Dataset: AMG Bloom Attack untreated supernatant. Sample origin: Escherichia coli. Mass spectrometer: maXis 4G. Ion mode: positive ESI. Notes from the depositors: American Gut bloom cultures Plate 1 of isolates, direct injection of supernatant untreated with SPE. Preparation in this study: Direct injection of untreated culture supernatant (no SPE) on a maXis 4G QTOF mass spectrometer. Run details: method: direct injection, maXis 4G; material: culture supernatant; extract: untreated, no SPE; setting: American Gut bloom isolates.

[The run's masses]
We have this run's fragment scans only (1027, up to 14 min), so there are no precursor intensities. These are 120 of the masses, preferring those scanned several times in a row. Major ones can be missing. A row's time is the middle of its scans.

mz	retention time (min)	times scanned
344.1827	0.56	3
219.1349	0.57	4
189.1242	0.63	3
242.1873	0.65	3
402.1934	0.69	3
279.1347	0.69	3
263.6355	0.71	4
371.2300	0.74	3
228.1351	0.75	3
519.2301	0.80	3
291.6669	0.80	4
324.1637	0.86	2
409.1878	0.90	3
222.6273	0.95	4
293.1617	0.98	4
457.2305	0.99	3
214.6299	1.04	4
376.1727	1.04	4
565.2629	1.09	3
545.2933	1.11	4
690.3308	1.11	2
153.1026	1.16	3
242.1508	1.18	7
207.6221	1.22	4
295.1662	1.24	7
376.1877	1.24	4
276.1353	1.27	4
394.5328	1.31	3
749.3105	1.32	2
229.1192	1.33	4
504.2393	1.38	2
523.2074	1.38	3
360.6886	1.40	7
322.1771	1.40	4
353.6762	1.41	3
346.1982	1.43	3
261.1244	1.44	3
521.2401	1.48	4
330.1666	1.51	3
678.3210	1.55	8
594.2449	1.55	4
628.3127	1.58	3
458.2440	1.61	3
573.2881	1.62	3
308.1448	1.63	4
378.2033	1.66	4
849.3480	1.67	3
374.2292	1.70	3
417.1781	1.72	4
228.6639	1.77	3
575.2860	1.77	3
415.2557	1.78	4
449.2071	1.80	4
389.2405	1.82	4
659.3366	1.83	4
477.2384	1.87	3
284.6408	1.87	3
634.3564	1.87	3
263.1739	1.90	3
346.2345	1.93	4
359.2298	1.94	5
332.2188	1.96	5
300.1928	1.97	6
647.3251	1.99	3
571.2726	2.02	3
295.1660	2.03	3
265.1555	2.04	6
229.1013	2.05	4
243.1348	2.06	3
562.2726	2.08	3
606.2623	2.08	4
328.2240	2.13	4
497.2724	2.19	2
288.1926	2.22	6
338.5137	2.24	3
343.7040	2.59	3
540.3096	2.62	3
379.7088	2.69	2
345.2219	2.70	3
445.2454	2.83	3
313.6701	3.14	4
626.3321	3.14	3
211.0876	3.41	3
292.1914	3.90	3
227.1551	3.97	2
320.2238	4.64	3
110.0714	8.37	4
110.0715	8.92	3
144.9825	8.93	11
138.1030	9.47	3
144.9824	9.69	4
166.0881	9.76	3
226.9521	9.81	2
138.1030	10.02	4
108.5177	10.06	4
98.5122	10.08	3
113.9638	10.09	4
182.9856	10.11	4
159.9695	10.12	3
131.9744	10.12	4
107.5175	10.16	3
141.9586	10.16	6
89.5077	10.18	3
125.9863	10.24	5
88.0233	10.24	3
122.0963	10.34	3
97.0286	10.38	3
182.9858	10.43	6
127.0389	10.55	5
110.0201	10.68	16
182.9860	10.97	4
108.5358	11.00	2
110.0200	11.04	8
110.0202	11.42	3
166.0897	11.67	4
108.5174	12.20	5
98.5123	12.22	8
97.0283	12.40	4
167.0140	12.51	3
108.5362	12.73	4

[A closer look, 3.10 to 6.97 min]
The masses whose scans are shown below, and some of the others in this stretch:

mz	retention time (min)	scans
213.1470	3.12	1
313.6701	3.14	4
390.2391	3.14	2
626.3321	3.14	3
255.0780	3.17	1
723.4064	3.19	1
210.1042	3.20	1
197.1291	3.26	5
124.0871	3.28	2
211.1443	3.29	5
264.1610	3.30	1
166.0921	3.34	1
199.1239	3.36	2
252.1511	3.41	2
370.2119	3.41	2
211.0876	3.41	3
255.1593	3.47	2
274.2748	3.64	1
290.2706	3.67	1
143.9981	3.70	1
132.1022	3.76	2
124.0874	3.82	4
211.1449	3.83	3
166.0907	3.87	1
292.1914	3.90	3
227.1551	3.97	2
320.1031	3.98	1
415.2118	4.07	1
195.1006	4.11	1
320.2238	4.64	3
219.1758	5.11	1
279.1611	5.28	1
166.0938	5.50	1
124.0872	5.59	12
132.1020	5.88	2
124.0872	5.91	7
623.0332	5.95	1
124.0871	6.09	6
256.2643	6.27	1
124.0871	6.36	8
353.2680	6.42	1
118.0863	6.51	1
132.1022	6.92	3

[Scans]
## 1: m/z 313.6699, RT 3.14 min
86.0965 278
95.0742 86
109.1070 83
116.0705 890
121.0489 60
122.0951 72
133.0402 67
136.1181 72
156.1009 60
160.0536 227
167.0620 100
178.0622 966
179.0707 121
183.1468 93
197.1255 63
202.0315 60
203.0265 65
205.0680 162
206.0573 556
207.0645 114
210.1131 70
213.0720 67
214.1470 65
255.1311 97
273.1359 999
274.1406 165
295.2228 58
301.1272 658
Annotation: By mass alone: 86.0965 C5H12N+. Possible markers: 86.0965 (leucine or isoleucine immonium).

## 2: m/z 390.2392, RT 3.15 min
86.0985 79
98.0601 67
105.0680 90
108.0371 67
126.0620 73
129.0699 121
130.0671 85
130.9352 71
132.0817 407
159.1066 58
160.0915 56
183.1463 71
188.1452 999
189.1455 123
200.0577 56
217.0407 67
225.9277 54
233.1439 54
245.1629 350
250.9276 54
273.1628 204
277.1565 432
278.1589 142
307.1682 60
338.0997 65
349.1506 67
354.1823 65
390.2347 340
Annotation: Best ion formula, uncertain: C21H32N3O4+. A better scan would help confirm this.

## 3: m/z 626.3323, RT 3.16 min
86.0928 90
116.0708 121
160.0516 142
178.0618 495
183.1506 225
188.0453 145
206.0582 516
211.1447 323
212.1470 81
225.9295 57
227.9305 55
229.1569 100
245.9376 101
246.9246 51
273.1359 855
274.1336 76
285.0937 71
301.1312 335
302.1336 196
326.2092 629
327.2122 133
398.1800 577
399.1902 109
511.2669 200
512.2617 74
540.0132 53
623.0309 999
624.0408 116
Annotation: Ion C31H44N7O7+, likely [M+H]+ of C31H43N7O7; structure open. (p = 0.93). Likely class: Carboxylic acids and derivatives.
Fragment ions: m/z 116.0708 C5H10NO2+; m/z 160.0516 C8H6N3O+; m/z 178.0618 C8H8N3O2+; m/z 183.1506 C10H19N2O+; m/z 188.0453 C9H6N3O2+; m/z 211.1447 C11H19N2O2+; m/z 229.1569 C14H19N3+•; m/z 273.1359 C14H17N4O2+; m/z 274.1336 C18H16N3+; m/z 285.0937 C9H13N6O5+; m/z 398.1800 C15H24N7O6+

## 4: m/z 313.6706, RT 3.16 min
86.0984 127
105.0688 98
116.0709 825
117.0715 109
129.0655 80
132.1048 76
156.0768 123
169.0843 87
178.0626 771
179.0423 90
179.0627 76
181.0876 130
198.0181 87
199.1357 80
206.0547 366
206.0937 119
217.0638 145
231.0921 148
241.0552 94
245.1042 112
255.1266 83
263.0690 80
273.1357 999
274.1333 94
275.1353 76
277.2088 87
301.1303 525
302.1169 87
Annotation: No confident match or formula.

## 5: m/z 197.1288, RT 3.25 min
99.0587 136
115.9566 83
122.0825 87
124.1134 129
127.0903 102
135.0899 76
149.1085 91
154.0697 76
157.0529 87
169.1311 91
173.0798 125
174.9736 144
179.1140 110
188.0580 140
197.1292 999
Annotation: Best ion formula, uncertain: C10H17N2O2+.

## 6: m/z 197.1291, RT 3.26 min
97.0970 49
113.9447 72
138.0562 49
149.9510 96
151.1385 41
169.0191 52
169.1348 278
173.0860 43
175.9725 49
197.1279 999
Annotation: Ion C10H17N2O2+, likely [M+H]+ of C10H16N2O2; structure open.

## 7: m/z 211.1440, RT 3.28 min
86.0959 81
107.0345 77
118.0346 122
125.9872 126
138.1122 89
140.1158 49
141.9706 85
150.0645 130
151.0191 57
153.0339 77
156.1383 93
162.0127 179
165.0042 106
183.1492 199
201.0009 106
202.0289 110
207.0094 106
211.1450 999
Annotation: The ion is C11H19N2O2+. A better scan would help confirm this.

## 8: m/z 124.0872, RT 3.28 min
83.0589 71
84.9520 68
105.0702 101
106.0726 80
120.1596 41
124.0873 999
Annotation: Best ion formula, uncertain: C6H10N3+.

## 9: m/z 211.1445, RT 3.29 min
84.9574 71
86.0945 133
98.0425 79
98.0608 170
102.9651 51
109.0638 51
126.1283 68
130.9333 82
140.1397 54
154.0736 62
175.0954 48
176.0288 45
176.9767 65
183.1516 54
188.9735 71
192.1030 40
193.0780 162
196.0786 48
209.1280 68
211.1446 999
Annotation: Ion C11H19N2O2+, likely [M+H]+ of C11H18N2O2; structure open.

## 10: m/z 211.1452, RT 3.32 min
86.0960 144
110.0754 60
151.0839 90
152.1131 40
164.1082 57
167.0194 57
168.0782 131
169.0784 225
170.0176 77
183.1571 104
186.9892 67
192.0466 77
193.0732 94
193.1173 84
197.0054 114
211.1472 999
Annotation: By mass alone: 164.1082 C10H14NO+, 86.0960 C5H12N+. Possible markers: 86.0960 (leucine or isoleucine immonium).

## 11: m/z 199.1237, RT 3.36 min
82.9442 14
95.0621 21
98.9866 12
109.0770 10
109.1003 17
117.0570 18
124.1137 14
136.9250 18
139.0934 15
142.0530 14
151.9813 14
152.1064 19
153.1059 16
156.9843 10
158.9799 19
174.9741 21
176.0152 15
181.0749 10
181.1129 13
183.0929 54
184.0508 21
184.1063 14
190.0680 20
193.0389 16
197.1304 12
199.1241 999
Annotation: Ion C13H15N2+, likely [M+H]+ of C13H14N2; structure open.

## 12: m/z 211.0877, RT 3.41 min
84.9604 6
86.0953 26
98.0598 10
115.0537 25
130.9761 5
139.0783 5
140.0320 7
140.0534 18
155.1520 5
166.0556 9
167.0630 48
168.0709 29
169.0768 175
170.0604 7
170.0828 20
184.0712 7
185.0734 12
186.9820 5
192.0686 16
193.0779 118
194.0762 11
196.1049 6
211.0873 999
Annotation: The ion is C13H11N2O+. A better scan would help confirm this.

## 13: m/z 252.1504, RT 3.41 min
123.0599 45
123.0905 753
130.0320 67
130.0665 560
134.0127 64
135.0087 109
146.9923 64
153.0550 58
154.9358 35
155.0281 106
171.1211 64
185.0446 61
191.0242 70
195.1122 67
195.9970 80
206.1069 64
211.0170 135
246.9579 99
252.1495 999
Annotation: Best ion formula, uncertain: C16H18N3+. A better scan would help confirm this.

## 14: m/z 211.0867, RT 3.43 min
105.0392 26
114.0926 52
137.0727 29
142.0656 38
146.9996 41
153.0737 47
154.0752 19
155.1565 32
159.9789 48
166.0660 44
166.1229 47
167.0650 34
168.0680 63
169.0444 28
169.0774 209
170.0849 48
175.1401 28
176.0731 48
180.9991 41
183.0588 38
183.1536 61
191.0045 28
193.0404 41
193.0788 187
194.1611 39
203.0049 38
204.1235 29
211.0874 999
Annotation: Ion C13H11N2O+, likely [M+H]+ of C13H10N2O; structure open.

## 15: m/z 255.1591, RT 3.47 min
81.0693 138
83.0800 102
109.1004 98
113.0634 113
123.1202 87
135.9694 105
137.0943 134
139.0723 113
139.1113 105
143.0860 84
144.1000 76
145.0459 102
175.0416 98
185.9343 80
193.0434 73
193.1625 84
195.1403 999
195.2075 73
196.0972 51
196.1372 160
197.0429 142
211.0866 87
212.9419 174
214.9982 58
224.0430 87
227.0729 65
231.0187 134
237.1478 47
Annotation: Best ion formula, uncertain: C14H23O4+. Much of the strong signal is not assigned to this ion.

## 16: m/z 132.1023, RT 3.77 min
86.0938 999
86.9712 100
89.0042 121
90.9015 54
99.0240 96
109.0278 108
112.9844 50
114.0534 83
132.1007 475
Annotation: The ion is C6H14NO2+.

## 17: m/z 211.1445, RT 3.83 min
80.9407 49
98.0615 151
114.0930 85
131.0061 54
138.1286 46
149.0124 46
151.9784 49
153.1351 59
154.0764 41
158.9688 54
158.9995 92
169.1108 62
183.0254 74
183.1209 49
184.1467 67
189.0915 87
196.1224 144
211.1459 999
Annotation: Ion C11H19N2O2+, likely [M+H]+ of C11H18N2O2; structure open.

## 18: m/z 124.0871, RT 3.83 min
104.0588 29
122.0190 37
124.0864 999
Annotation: The ion is C6H10N3+. A better scan would help confirm this.

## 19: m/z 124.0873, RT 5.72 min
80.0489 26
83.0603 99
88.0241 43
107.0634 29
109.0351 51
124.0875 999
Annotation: The ion is C6H10N3+. (p = 1.00).
Fragment ions: m/z 80.0489 C5H6N+ (loss of CH4N2); m/z 83.0603 C4H7N2+ (loss of C2H3N); m/z 124.0875 C6H10N3+ precursor

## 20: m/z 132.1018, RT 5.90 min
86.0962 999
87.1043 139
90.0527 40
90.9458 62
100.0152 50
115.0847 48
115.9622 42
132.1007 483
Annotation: Ion C6H14NO2+, likely [M+H]+ of C6H13NO2; structure open. (p = 0.98). Likely class: Carboxylic acids and derivatives.
Ranked candidates for C6H13NO2 [M+H]+: Leucine, CC(C)CC(N)C(=O)O: 0.30; Isoleucine, CCC(C)C(N)C(=O)O: 0.09; not listed: 0.61
Fragment ions: m/z 86.0962 C5H12N+ (loss of CH2O2); m/z 132.1007 C6H14NO2+ precursor

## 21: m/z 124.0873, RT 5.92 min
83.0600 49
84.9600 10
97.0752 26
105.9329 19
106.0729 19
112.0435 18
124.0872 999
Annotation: The ion is C6H10N3+. (p = 1.00).
Fragment ions: m/z 83.0600 C4H7N2+ (loss of C2H3N); m/z 97.0752 C5H9N2+ (loss of HCN); m/z 124.0872 C6H10N3+ precursor

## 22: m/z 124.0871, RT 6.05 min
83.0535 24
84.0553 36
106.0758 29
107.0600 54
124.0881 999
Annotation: Ion C6H10N3+, likely [M+H]+ of C6H9N3; structure open. (p = 0.96).
Ranked candidates for C6H9N3 [M+H]+: benzene-1,3,5-triamine, Nc1cc(N)cc(N)c1: 0.35; benzene-1,2,4-triamine, Nc1ccc(N)c(N)c1: 0.14; not listed: 0.51
Fragment ions: m/z 84.0553 C3H6N3+ (loss of C3H4); m/z 107.0600 C6H7N2+ (loss of NH3); m/z 124.0881 C6H10N3+ precursor

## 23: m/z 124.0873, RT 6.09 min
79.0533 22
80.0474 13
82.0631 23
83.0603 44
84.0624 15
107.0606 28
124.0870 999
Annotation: The ion is C6H10N3+. (p = 1.00). Likely class: Diazines.
Fragment ions: m/z 83.0603 C4H7N2+ (loss of C2H3N); m/z 107.0606 C6H7N2+ (loss of NH3); m/z 124.0870 C6H10N3+ precursor

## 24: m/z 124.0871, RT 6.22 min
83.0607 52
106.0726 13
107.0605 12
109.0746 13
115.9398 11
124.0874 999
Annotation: The ion is C6H10N3+. (p = 1.00).
Fragment ions: m/z 83.0607 C4H7N2+ (loss of C2H3N); m/z 107.0605 C6H7N2+ (loss of NH3); m/z 124.0874 C6H10N3+ precursor

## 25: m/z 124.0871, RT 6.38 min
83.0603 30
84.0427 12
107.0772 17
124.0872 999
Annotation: The ion is C6H10N3+. (p = 0.99).
Fragment ions: m/z 83.0603 C4H7N2+ (loss of C2H3N); m/z 124.0872 C6H10N3+ precursor

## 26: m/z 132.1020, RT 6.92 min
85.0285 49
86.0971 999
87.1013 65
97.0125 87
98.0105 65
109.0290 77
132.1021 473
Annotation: Ion C6H14NO2+, likely [M+H]+ of C6H13NO2; structure open. (p = 0.96). Likely class: Carboxylic acids and derivatives.
Ranked candidates for C6H13NO2 [M+H]+: Leucine, CC(C)CC(N)C(=O)O: 0.22; Isoleucine, CCC(C)C(N)C(=O)O: 0.09; not listed: 0.69
Fragment ions: m/z 86.0971 C5H12N+ (loss of CH2O2); m/z 132.1021 C6H14NO2+ precursor

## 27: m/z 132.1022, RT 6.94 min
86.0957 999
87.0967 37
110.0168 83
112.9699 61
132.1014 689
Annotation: Ion C6H14NO2+, likely [M+H]+ of C6H13NO2; structure open. (p = 0.92). Likely class: Carboxylic acids and derivatives.
Ranked candidates for C6H13NO2 [M+H]+: Leucine, CC(C)CC(N)C(=O)O: 0.34; not listed: 0.66
Fragment ions: m/z 86.0957 C5H12N+ (loss of CH2O2); m/z 132.1014 C6H14NO2+ precursor

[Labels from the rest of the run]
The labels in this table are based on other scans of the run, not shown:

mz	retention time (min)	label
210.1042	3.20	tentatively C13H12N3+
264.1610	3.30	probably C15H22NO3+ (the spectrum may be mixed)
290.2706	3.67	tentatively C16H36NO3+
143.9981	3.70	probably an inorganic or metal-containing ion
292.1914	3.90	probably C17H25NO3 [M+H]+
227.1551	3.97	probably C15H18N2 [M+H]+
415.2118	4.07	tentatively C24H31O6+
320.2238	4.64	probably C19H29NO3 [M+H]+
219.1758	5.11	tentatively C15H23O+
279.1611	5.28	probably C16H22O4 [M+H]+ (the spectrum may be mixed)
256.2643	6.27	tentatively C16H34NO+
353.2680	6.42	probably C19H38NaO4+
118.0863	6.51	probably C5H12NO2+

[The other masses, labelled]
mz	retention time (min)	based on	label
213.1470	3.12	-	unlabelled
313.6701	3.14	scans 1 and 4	unlabelled
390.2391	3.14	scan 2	tentatively C21H32N3O4+
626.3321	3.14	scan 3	probably C31H43N7O7 [M+H]+
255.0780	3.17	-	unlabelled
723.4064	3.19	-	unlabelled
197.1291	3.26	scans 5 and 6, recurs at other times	probably C10H16N2O2 [M+H]+ (perhaps background, or a peak's tail)
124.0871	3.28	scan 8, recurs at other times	tentatively C6H10N3+ (perhaps background, or a peak's tail)
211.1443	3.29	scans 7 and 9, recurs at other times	probably C11H18N2O2 [M+H]+ (perhaps background, or a peak's tail)
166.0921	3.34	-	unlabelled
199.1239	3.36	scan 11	probably C13H14N2 [M+H]+
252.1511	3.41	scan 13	tentatively C16H18N3+
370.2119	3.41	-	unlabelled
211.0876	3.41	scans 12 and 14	probably C13H10N2O [M+H]+
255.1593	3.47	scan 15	tentatively C14H23O4+ (the spectrum may be mixed)
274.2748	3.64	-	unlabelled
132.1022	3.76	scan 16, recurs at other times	probably C6H14NO2+ (perhaps background, or a peak's tail)
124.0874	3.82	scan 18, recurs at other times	probably C6H10N3+ (perhaps background, or a peak's tail)
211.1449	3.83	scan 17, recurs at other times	probably C11H18N2O2 [M+H]+ (perhaps background, or a peak's tail)
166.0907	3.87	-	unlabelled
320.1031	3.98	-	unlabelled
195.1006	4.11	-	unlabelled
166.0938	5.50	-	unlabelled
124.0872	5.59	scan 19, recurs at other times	C6H10N3+ (perhaps background, or a peak's tail)
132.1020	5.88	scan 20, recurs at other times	probably C6H13NO2 [M+H]+ (perhaps background, or a peak's tail)
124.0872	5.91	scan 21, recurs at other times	C6H10N3+ (perhaps background, or a peak's tail)
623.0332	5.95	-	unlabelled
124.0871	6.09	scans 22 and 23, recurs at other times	probably C6H9N3 [M+H]+ (perhaps background, or a peak's tail)
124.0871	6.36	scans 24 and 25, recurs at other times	C6H10N3+ (perhaps background, or a peak's tail)
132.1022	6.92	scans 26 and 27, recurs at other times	probably C6H13NO2 [M+H]+ (perhaps background, or a peak's tail)